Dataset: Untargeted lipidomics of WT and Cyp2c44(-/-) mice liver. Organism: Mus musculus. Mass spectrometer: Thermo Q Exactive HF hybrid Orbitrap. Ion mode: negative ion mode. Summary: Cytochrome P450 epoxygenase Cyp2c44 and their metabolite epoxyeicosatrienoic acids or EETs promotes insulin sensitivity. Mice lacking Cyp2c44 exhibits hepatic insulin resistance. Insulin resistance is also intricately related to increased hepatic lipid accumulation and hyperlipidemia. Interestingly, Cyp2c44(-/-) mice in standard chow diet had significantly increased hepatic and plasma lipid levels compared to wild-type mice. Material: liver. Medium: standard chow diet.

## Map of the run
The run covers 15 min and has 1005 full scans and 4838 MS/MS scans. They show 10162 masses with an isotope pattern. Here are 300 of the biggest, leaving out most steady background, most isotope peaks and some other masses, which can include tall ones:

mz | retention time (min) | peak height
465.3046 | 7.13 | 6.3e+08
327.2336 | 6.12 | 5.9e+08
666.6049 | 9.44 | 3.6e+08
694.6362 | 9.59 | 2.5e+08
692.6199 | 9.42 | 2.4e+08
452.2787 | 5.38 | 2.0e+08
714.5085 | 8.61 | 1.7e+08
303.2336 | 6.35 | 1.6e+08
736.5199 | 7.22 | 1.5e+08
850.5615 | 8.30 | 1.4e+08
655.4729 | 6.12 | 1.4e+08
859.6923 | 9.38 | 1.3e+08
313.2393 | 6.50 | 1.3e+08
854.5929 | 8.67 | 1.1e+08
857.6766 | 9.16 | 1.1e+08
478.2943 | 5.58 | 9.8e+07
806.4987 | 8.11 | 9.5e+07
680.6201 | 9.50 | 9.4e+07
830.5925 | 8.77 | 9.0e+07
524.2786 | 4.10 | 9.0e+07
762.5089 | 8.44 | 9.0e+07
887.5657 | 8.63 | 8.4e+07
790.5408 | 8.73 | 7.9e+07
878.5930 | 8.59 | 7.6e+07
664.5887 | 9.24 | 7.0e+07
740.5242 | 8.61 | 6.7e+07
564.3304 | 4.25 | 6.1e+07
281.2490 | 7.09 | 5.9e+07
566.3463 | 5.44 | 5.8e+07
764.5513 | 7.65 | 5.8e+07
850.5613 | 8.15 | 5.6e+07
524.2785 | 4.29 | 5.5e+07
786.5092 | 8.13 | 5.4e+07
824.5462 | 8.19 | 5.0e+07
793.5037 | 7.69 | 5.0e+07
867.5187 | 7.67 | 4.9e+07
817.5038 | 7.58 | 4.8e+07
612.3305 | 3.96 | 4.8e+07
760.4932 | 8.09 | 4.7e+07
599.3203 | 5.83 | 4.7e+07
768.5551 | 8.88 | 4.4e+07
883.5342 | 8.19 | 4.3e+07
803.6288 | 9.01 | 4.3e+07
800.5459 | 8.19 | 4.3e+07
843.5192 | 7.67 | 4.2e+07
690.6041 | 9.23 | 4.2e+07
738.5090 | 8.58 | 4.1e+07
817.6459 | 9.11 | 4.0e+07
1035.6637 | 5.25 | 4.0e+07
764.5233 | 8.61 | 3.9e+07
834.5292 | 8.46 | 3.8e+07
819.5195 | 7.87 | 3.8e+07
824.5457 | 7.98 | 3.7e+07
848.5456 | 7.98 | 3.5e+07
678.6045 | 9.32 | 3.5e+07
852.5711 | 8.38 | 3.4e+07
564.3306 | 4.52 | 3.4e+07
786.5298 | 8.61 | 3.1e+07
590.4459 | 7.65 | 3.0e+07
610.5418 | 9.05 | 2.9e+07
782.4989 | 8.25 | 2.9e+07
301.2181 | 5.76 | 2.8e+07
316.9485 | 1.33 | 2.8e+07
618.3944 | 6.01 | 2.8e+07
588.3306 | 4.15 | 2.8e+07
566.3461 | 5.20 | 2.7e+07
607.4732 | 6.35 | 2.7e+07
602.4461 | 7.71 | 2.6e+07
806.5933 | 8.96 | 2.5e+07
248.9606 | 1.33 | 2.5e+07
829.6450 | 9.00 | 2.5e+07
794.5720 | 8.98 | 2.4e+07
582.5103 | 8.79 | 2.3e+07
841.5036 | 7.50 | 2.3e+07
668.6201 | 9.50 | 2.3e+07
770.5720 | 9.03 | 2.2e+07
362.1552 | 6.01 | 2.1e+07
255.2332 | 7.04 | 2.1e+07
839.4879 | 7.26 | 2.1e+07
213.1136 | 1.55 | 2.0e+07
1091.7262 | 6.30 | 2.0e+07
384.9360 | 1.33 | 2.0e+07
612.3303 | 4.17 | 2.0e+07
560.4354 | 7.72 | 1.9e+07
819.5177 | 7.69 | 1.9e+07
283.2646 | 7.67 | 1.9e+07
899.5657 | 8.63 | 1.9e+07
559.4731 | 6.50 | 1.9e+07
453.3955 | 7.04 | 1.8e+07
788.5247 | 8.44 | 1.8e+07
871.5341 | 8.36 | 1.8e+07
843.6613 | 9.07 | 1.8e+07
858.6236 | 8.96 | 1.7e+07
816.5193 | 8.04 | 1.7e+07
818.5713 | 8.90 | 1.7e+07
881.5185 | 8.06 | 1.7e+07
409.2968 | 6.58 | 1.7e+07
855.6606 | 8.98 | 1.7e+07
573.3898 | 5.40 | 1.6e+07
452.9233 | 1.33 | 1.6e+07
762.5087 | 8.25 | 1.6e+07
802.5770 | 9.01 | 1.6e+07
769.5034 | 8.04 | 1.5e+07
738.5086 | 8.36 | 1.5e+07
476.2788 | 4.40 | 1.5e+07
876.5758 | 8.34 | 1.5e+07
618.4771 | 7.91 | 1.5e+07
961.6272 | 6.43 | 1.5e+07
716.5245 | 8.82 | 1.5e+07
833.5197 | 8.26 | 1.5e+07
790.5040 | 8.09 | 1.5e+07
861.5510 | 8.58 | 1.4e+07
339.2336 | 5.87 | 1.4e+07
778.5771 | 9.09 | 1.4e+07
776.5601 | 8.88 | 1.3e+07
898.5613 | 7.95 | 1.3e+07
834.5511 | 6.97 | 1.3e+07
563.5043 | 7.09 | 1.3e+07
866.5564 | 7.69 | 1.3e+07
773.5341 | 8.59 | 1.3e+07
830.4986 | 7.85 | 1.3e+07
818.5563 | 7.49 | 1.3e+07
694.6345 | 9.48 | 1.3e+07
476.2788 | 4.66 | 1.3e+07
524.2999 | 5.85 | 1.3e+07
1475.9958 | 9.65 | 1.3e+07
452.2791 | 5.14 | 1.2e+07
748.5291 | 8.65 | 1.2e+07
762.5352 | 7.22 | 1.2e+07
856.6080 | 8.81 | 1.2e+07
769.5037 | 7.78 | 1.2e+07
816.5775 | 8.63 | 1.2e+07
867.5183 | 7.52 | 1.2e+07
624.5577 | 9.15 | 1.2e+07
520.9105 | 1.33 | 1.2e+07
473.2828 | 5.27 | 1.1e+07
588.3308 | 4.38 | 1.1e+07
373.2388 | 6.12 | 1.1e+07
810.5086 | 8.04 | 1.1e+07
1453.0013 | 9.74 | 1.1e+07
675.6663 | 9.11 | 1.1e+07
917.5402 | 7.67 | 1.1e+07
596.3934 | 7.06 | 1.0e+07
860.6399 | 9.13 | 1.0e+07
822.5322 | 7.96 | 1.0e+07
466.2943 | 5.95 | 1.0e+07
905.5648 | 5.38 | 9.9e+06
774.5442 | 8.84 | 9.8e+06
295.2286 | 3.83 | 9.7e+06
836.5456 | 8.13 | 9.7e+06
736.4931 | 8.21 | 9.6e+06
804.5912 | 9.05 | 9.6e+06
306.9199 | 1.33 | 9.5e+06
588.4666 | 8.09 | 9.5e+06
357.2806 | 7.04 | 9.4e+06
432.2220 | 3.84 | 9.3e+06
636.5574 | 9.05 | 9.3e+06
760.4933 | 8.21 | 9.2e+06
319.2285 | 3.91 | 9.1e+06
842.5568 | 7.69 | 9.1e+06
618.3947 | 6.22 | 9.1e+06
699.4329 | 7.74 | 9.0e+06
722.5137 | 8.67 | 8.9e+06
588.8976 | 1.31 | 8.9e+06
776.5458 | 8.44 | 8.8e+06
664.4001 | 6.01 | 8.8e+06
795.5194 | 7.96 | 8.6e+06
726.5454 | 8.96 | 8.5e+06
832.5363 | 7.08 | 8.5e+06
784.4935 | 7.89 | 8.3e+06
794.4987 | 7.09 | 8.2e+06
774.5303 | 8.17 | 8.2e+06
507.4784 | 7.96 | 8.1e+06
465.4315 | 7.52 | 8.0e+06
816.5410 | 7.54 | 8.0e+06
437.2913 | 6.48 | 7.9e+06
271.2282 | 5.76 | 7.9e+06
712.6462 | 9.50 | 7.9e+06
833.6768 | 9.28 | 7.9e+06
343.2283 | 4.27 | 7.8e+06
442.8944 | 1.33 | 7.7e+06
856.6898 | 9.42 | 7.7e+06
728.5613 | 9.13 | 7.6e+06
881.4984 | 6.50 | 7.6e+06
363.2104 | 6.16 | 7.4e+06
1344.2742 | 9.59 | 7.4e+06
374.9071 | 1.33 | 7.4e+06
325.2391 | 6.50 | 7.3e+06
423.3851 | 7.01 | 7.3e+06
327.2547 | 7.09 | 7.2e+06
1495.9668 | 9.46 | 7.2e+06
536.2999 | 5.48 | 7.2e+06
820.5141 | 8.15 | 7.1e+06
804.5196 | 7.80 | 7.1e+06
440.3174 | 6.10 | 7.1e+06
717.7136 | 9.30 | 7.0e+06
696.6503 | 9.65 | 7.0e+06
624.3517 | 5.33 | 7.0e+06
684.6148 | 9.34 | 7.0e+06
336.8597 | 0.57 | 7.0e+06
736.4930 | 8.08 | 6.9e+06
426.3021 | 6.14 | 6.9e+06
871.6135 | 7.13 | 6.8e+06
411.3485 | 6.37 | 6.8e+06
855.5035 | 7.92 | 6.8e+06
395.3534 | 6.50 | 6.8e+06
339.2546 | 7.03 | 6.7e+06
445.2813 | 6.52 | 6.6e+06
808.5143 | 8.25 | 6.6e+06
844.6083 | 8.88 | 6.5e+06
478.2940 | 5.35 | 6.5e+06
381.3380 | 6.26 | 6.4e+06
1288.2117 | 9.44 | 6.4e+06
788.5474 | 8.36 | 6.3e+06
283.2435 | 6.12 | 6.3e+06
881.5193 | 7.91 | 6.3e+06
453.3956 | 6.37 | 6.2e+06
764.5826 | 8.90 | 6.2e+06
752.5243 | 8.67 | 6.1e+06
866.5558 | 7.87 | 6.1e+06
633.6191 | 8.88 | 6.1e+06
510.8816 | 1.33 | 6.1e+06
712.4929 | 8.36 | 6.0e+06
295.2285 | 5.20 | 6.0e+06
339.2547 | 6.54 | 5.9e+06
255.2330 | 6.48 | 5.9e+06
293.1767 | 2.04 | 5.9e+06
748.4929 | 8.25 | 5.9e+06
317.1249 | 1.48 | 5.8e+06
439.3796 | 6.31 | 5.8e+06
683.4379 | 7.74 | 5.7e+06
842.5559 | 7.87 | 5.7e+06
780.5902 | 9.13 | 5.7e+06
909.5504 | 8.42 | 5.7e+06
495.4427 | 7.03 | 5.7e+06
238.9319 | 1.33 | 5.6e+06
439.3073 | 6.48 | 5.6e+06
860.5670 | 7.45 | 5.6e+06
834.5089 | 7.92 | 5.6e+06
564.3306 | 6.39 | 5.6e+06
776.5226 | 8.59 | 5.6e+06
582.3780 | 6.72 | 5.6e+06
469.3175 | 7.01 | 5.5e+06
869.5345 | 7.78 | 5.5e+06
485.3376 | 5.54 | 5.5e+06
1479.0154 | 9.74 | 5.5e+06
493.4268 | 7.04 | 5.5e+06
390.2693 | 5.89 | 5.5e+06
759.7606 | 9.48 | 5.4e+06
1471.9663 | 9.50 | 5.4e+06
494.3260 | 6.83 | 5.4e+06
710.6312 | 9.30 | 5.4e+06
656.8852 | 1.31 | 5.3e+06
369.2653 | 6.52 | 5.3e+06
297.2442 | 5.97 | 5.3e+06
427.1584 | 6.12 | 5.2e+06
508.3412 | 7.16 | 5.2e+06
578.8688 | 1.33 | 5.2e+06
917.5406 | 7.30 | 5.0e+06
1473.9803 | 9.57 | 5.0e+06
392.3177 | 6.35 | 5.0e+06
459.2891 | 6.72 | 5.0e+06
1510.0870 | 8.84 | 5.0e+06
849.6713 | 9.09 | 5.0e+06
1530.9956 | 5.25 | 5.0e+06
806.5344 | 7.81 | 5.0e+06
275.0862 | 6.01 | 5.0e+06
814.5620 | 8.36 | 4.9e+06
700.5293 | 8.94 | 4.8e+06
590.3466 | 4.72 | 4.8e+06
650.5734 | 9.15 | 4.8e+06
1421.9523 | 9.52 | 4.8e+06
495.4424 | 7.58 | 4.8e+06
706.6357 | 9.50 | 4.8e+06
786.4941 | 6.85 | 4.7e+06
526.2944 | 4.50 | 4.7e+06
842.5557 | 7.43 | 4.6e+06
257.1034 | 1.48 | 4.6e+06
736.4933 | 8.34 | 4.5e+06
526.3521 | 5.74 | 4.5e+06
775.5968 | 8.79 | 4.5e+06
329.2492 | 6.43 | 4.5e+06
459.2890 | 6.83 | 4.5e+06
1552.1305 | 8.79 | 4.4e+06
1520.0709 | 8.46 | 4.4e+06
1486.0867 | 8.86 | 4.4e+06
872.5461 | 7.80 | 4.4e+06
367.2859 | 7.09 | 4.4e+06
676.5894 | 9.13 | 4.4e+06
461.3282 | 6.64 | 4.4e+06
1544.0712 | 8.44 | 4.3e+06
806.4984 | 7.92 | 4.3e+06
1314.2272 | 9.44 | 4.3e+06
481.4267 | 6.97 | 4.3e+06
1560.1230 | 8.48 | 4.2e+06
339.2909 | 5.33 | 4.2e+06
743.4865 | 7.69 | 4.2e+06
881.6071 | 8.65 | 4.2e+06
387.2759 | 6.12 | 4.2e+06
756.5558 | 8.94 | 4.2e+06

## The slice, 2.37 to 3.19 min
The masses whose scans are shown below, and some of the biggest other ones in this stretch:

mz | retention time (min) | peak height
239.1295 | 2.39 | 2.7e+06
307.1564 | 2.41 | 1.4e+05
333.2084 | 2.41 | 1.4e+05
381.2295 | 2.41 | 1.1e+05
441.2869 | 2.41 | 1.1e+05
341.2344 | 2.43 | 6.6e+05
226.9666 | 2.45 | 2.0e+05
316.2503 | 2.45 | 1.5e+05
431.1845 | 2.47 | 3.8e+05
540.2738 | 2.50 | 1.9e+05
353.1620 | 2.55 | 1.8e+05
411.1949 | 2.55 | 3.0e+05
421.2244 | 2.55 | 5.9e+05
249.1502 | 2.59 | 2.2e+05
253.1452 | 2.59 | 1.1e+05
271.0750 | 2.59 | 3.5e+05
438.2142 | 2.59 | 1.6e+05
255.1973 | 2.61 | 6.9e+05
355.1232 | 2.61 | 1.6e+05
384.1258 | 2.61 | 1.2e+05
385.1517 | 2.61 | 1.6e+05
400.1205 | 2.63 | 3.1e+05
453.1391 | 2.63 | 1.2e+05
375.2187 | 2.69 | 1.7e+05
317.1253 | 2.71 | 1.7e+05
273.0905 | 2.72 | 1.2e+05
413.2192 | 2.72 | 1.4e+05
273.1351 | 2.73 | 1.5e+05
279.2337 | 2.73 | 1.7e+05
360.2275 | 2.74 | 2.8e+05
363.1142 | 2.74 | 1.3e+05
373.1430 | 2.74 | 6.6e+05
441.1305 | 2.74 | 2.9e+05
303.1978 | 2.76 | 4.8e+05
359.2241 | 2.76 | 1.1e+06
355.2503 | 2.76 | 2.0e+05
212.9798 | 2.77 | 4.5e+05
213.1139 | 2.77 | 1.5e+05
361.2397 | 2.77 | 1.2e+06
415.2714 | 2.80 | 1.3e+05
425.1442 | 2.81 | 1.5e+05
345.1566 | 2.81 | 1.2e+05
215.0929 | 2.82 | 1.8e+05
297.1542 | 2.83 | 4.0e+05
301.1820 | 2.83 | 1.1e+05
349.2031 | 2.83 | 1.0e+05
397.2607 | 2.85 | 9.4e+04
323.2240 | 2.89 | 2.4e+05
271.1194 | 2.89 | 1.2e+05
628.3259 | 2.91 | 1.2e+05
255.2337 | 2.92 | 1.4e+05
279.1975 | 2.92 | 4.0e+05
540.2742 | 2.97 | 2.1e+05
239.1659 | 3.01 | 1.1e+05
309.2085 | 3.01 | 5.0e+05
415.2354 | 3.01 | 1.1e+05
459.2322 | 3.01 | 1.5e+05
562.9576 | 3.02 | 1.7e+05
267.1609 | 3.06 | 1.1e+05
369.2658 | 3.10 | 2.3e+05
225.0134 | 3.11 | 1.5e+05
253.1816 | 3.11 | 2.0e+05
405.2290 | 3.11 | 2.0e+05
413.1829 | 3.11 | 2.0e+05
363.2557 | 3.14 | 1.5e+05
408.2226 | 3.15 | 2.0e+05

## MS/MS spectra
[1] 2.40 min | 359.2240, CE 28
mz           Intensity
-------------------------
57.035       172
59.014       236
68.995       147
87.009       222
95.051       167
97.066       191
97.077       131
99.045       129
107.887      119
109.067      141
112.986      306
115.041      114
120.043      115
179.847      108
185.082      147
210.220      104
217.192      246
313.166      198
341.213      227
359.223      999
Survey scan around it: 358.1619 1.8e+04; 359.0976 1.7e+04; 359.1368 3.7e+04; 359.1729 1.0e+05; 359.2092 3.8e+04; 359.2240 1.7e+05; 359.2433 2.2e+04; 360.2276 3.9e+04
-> Best ion formula, uncertain: C22H31O4-. (p = 0.70) The spectrum may be mixed.
Peak formulas, by exact mass:
  359.223 = C22H31O4- precursor
  341.213 = C22H29O3-
  185.082 = C9H13O4-
  109.067 = C7H9O-
  99.045 = C5H7O2-
  97.066 = C6H9O-
  95.051 = C6H7O-
  87.009 = C3H3O3-
  59.014 = C2H3O2-
  57.035 = C3H5O-

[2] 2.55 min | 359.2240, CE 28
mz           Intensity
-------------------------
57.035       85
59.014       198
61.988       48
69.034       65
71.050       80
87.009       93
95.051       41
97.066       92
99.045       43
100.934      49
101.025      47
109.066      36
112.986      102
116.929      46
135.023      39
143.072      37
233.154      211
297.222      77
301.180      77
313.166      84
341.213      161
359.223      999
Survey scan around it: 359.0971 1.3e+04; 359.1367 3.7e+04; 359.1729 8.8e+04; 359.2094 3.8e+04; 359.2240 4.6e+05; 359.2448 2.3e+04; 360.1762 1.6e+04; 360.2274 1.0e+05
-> Composition C22H31O4-; not identified further. (p = 0.90).
Peak formulas, by exact mass:
  359.223 = C22H31O4- precursor
  341.213 = C22H29O3-
  301.180 = C19H25O3-
  297.222 = C21H29O-
  233.154 = C15H21O2-
  143.072 = C7H11O3-
  109.066 = C7H9O-
  101.025 = C4H5O3-
  99.045 = C5H7O2-
  97.066 = C6H9O-
  95.051 = C6H7O-
  87.009 = C3H3O3-
  71.050 = C4H7O-
  69.034 = C4H5O-
  59.014 = C2H3O2-
  57.035 = C3H5O-

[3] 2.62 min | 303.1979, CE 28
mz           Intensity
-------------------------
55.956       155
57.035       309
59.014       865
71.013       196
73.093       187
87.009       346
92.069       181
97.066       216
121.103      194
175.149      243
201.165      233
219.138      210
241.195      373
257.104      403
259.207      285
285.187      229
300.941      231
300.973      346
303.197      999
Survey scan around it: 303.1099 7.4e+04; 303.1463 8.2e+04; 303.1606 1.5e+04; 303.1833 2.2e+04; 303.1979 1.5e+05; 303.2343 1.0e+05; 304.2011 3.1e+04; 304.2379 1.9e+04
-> Best ion formula, uncertain: C19H27O3-. (p = 0.87) The spectrum may be mixed.
Peak formulas, by exact mass:
  303.197 = C19H27O3- precursor
  285.187 = C19H25O2-
  259.207 = C18H27O-
  201.165 = C15H21-
  175.149 = C13H19-
  121.103 = C9H13-
  97.066 = C6H9O-
  87.009 = C3H3O3-
  71.013 = C3H3O2-
  59.014 = C2H3O2-
  57.035 = C3H5O-

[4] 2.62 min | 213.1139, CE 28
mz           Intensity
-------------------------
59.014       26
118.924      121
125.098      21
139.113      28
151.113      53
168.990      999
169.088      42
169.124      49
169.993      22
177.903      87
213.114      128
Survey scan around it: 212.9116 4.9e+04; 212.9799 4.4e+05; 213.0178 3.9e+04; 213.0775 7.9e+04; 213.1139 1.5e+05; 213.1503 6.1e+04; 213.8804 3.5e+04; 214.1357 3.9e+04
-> Best ion formula, uncertain: C11H17O4-. Another ion of the same compound would help confirm this. Some main peaks are unassigned, so the spectrum may be mixed. The spectrum may be mixed.

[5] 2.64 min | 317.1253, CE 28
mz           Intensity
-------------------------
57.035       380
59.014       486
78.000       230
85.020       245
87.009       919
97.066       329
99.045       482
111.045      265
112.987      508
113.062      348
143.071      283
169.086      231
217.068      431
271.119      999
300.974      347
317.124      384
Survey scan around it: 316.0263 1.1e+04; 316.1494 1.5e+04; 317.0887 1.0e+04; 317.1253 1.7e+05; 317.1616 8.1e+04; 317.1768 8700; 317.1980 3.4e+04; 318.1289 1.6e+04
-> Composition C14H21O8-; not identified further. (p = 0.94).
Peak formulas, by exact mass:
  317.124 = C14H21O8- precursor
  271.119 = C13H19O6-
  143.071 = C7H11O3-
  113.062 = C6H9O2-
  111.045 = C6H7O2-
  99.045 = C5H7O2-
  97.066 = C6H9O-
  87.009 = C3H3O3-
  59.014 = C2H3O2-
  57.035 = C3H5O-

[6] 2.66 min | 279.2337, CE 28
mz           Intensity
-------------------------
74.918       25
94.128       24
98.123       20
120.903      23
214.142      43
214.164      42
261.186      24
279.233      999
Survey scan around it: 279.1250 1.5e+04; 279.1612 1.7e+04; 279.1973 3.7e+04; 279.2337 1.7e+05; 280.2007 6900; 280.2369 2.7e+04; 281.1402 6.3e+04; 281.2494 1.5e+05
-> Best ion formula, uncertain: C18H31O2-.

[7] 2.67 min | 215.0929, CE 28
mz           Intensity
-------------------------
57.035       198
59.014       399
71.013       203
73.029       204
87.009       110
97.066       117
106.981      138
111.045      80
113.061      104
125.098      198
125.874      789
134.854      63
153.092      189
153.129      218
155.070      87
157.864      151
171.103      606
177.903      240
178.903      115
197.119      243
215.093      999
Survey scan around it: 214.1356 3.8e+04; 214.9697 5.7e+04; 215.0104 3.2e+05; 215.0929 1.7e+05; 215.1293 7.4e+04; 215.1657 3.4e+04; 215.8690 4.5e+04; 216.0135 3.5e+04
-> Best ion formula, uncertain: C10H15O5-. (p = 0.51) The spectrum may be mixed.
Peak formulas, by exact mass:
  215.093 = C10H15O5- precursor
  171.103 = C9H15O3-
  153.092 = C9H13O2-
  125.098 = C8H13O-
  113.061 = C6H9O2-
  111.045 = C6H7O2-
  97.066 = C6H9O-
  87.009 = C3H3O3-
  73.029 = C3H5O2-
  71.013 = C3H3O2-
  59.014 = C2H3O2-
  57.035 = C3H5O-

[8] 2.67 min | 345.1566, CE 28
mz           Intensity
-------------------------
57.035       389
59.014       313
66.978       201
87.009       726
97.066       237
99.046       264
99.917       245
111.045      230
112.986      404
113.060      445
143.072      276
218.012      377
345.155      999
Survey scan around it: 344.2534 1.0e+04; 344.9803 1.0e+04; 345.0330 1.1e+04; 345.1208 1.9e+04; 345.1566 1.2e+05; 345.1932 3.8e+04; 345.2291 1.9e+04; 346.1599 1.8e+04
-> Likely magnesium adduct ion: MgC15H28NO4Cl-. (p = 0.52) The spectrum may be mixed.

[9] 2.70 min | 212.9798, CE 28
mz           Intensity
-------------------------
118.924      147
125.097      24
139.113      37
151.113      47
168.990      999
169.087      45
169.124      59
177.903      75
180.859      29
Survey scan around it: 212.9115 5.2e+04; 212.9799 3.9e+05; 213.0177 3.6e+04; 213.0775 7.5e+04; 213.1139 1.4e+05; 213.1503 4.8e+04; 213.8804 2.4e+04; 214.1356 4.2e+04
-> Likely PFBA, O=C(O)C(F)(F)C(F)(F)C(F)(F)F or a close isomer (C4HF7O2, [M-H]-). (p = 0.85). Class: Alkyl halides.
Structure candidates for C4HF7O2 [M-H]-, most likely first:
  PFBA, O=C(O)C(F)(F)C(F)(F)C(F)(F)F: 0.49
  something else: 0.51
Peak formulas, by exact mass:
  168.990 = C3F7-

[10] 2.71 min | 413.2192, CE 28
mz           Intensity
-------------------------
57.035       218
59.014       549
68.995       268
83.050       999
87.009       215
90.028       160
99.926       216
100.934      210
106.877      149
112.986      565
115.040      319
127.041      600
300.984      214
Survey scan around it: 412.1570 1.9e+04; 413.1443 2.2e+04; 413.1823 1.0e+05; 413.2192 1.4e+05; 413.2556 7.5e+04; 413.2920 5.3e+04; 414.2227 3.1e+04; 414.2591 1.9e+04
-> Best ion formula, uncertain: C21H33O8-. (p = 0.60) The spectrum may be mixed.
Peak formulas, by exact mass:
  127.041 = C6H7O3-
  115.040 = C5H7O3-
  87.009 = C3H3O3-
  83.050 = C5H7O-
  59.014 = C2H3O2-
  57.035 = C3H5O-

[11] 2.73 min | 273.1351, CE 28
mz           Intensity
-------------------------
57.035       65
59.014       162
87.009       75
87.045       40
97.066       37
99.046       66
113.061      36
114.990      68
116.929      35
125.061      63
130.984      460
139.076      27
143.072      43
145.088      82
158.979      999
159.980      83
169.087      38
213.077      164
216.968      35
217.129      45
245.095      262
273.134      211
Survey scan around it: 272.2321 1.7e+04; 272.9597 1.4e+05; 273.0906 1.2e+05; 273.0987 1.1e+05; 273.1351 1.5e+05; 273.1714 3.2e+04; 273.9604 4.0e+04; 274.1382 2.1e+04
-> Composition C13H21O6-; not identified further. Another ion of the same compound would help confirm this. Some main peaks are unassigned, so the spectrum may be mixed. The spectrum may be mixed.

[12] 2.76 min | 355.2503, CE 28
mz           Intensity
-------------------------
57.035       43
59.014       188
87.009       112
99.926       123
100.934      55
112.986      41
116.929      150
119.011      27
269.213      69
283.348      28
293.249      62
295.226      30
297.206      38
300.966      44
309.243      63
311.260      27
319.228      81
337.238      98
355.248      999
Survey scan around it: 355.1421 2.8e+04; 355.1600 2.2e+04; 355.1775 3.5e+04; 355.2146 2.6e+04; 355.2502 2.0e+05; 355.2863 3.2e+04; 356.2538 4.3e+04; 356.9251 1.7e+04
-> Best ion formula, uncertain: C20H35O5-. This scan alone may not settle the call. (p = 0.77).
Peak formulas, by exact mass:
  355.248 = C20H35O5- precursor
  319.228 = C20H31O3-
  311.260 = C19H35O3-
  309.243 = C19H33O3-
  297.206 = C17H29O4-
  293.249 = C19H33O2-
  269.213 = C16H29O3-
  87.009 = C3H3O3-
  59.014 = C2H3O2-
  57.035 = C3H5O-

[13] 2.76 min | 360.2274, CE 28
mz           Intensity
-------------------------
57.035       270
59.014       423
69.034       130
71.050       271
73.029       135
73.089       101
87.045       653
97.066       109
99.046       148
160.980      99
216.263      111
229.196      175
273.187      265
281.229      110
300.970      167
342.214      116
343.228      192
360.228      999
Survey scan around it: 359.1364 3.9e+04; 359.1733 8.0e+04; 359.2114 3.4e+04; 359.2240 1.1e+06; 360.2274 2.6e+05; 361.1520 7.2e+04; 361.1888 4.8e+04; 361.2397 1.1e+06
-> Best ion formula, uncertain: C22H31O4-. The selected precursor is its M+1 isotope peak. (p = 0.63)

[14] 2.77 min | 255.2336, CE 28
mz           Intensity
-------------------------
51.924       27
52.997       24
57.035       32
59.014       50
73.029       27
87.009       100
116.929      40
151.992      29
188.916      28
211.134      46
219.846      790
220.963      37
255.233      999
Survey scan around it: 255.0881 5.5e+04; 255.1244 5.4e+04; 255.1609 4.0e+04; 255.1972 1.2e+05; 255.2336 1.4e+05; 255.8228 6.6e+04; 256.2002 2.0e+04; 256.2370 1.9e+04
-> Best ion formula, uncertain: C16H31O2-. The spectrum may be mixed.

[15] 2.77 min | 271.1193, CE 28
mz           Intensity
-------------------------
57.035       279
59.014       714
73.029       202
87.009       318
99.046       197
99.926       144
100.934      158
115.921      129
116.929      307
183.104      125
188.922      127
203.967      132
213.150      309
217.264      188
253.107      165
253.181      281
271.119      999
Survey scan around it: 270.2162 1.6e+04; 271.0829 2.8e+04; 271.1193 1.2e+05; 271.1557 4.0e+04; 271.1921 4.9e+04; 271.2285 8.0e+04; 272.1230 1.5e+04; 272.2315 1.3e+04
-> Best ion formula, uncertain: C13H19O6-. The spectrum may be mixed.

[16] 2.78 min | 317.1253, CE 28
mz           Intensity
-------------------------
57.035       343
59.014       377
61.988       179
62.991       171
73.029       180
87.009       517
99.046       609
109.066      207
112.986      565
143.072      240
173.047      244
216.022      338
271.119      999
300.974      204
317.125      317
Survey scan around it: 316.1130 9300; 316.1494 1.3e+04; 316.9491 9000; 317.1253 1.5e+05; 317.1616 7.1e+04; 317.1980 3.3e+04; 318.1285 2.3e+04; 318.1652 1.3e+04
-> Composition C14H21O8-; not identified further. (p = 0.94).
Peak formulas, by exact mass:
  317.125 = C14H21O8- precursor
  271.119 = C13H19O6-
  143.072 = C7H11O3-
  109.066 = C7H9O-
  99.046 = C5H7O2-
  87.009 = C3H3O3-
  73.029 = C3H5O2-
  59.014 = C2H3O2-
  57.035 = C3H5O-

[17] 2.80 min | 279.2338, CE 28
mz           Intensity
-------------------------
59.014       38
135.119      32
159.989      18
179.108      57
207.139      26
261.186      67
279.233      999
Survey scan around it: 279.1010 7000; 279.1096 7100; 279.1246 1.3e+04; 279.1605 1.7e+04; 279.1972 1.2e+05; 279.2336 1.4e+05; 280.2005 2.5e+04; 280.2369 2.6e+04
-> C18H31O2-; most likely C18H32O2 as [M-H]-. No structure assigned. (p = 0.91) Class: Fatty Acyls. The spectrum may be mixed.
Peak formulas, by exact mass:
  279.233 = C18H31O2- precursor
  207.139 = C13H19O2-
  179.108 = C11H15O2-
  135.119 = C10H15-
  59.014 = C2H3O2-

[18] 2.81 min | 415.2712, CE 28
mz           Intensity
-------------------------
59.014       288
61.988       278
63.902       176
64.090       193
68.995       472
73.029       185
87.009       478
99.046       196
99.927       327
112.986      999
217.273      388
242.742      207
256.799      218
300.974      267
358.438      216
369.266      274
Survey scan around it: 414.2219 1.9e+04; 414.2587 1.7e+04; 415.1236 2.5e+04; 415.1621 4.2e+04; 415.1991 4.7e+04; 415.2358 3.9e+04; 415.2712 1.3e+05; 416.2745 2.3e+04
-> Best ion formula, uncertain: C22H39O7-. This scan alone may not settle the call. Some main peaks are unassigned, so the spectrum may be mixed. The spectrum may be mixed.

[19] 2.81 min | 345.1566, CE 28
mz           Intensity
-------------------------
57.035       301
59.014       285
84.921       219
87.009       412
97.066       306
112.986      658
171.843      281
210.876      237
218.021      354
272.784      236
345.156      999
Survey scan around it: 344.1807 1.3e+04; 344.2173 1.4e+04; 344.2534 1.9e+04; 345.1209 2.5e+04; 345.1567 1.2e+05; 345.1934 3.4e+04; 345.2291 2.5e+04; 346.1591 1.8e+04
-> Best ion formula, uncertain: C16H25O8-. This spectrum alone may not be enough to confirm it. The spectrum may be mixed.

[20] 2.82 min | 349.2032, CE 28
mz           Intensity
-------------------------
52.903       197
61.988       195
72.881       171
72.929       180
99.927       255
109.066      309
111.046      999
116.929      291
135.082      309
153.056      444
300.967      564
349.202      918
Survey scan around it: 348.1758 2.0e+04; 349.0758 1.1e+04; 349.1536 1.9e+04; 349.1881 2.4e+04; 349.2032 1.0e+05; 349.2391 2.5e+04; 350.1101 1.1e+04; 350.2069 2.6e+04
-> Best ion formula, uncertain: C20H29O5-. (p = 0.85) The spectrum may be mixed.
Peak formulas, by exact mass:
  349.202 = C20H29O5- precursor
  153.056 = C8H9O3-
  135.082 = C9H11O-
  111.046 = C6H7O2-
  109.066 = C7H9O-

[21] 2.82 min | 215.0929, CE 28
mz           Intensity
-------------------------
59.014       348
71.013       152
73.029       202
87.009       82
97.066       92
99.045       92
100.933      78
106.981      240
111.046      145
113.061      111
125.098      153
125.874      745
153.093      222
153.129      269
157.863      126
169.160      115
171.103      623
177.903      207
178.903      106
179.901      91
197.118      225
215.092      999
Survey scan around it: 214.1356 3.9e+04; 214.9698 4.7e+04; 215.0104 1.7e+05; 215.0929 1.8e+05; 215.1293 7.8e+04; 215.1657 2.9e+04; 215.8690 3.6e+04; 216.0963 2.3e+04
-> Best ion formula, uncertain: C10H15O5-. (p = 0.51) The spectrum may be mixed.
Peak formulas, by exact mass:
  215.092 = C10H15O5- precursor
  171.103 = C9H15O3-
  153.093 = C9H13O2-
  125.098 = C8H13O-
  113.061 = C6H9O2-
  111.046 = C6H7O2-
  99.045 = C5H7O2-
  97.066 = C6H9O-
  87.009 = C3H3O3-
  73.029 = C3H5O2-
  71.013 = C3H3O2-
  59.014 = C2H3O2-

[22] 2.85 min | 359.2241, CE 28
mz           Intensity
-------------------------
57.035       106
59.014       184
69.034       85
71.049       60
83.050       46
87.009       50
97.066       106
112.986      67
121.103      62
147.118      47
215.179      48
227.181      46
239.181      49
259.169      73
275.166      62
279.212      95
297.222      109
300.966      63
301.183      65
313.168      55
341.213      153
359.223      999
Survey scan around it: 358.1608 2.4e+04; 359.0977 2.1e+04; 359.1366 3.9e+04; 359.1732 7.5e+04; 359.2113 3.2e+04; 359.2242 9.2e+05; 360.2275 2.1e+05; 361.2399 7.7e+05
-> C22H31O4-; most likely C22H32O4 as [M-H]-. No structure assigned. (p = 0.95).
Peak formulas, by exact mass:
  359.223 = C22H31O4- precursor
  341.213 = C22H29O3-
  301.183 = C19H25O3-
  297.222 = C21H29O-
  279.212 = C21H27-
  275.166 = C17H23O3-
  239.181 = C18H23-
  227.181 = C17H23-
  147.118 = C11H15-
  121.103 = C9H13-
  97.066 = C6H9O-
  87.009 = C3H3O3-
  83.050 = C5H7O-
  71.049 = C4H7O-
  59.014 = C2H3O2-
  57.035 = C3H5O-

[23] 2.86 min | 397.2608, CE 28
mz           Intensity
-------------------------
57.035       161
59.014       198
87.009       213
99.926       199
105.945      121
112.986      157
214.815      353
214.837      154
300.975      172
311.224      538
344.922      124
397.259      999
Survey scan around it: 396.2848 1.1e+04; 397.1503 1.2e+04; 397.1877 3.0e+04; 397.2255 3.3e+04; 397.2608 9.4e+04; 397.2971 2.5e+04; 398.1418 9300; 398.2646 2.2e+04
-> Best ion formula, uncertain: C22H37O6-. The spectrum may be mixed.

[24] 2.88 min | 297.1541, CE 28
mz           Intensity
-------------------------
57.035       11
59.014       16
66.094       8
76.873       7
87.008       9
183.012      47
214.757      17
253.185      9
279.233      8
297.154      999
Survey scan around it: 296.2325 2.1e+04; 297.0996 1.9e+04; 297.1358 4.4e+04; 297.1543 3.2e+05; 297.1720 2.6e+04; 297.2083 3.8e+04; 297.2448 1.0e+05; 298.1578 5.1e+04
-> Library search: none. Formula: undetermined. Low-mass fragments fit 87.008 C3H3O3-, 59.014 C2H3O2-, 57.035 C3H5O-.

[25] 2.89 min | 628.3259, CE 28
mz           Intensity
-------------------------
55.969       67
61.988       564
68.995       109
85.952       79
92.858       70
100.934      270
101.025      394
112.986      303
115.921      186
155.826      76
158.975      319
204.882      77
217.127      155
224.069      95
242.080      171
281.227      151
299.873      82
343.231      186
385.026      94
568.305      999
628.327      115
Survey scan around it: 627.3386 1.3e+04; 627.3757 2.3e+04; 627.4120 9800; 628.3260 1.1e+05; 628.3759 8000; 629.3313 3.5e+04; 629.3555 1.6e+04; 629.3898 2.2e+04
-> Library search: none. Formula: undetermined. Mass differences fit C2H4O2 to 568.305. Low-mass fragments fit 101.025 C4H5O3-.

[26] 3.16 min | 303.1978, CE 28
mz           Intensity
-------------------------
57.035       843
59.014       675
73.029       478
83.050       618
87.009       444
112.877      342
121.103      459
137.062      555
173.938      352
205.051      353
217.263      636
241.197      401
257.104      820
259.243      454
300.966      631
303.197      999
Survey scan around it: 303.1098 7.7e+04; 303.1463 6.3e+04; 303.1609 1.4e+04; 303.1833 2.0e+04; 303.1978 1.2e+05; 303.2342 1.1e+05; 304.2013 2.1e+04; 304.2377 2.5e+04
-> Best ion formula, uncertain: C19H27O3-. This scan alone may not settle the call. (p = 0.78) The spectrum may be mixed.
Peak formulas, by exact mass:
  303.197 = C19H27O3- precursor
  241.197 = C18H25-
  137.062 = C8H9O2-
  121.103 = C9H13-
  87.009 = C3H3O3-
  83.050 = C5H7O-
  73.029 = C3H5O2-
  59.014 = C2H3O2-
  57.035 = C3H5O-

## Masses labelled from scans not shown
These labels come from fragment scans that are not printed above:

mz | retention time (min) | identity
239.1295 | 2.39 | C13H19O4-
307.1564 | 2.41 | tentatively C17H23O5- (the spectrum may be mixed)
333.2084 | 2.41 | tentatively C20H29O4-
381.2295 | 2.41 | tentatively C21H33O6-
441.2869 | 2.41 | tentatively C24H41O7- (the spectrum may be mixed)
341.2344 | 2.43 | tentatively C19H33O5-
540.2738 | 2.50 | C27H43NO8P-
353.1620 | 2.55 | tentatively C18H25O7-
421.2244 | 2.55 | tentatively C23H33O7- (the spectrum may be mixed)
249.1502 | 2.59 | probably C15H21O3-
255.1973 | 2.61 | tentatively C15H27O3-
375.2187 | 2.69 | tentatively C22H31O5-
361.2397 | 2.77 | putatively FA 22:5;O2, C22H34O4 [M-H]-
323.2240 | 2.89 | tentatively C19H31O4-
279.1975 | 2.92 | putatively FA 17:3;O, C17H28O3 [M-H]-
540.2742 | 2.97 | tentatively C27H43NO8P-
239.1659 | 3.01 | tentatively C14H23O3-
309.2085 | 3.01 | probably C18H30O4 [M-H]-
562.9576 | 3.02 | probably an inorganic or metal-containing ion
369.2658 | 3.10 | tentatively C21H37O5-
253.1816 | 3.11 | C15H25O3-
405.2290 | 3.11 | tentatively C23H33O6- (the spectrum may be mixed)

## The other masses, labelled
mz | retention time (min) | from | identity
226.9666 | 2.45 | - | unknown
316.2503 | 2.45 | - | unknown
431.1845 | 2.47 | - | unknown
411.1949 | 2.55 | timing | probably [M+Cl]- of the molecule that gives 421.2244 (tentatively C22H32O5)
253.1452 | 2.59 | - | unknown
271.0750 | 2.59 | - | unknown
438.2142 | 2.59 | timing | probably [M+NO3]- of the molecule that gives 421.2244 (tentatively C22H32O5)
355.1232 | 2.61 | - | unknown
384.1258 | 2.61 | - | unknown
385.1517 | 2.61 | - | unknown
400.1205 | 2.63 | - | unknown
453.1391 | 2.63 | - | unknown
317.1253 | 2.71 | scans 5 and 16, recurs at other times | C14H21O8- (perhaps background, or a peak's tail)
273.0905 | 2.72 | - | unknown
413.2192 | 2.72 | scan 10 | tentatively C21H33O8- (the spectrum may be mixed)
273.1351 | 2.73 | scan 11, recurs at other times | probably C13H21O6- (the spectrum may be mixed) (perhaps background, or a peak's tail)
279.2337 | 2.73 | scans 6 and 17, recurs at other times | probably C18H32O2 [M-H]- (the spectrum may be mixed) (perhaps background, or a peak's tail)
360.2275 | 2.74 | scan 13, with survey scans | probably an isotope peak of 359.2241
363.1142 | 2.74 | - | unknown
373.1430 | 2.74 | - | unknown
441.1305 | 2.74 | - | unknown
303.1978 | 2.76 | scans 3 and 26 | tentatively C19H27O3- (the spectrum may be mixed)
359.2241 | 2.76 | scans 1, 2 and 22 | probably C22H32O4 [M-H]-
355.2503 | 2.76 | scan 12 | tentatively C20H35O5-
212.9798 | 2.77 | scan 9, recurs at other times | likely PFBA or an isomer, C4HF7O2 [M-H]-, usually a lab contaminant (perhaps background, or a peak's tail)
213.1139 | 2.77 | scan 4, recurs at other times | tentatively C11H17O4- (the spectrum may be mixed) (perhaps background, or a peak's tail)
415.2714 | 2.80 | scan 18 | tentatively C22H39O7- (the spectrum may be mixed)
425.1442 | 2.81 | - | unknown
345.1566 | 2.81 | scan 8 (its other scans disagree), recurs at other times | probably a magnesium adduct ion (perhaps background, or a peak's tail)
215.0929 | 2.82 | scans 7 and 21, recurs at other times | tentatively C10H15O5- (the spectrum may be mixed) (perhaps background, or a peak's tail)
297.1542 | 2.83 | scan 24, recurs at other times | unknown (perhaps background, or a peak's tail)
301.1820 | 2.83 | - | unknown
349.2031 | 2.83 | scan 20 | tentatively C20H29O5- (the spectrum may be mixed)
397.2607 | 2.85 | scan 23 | tentatively C22H37O6- (the spectrum may be mixed)
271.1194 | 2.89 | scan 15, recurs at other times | tentatively C13H19O6- (the spectrum may be mixed) (perhaps background, or a peak's tail)
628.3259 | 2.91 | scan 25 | unknown
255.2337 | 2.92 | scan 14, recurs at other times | tentatively C16H31O2- (the spectrum may be mixed) (perhaps background, or a peak's tail)
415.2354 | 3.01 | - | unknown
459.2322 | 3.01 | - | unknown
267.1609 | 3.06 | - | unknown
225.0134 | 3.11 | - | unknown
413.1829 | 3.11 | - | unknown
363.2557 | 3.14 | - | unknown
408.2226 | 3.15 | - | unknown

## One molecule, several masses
- At 2.55 min, 3 masses probably come from one molecule, C22H32O5: 421.2244 [M+HCOO]-, 411.1949 [M+Cl]- and 438.2142 [M+NO3]-.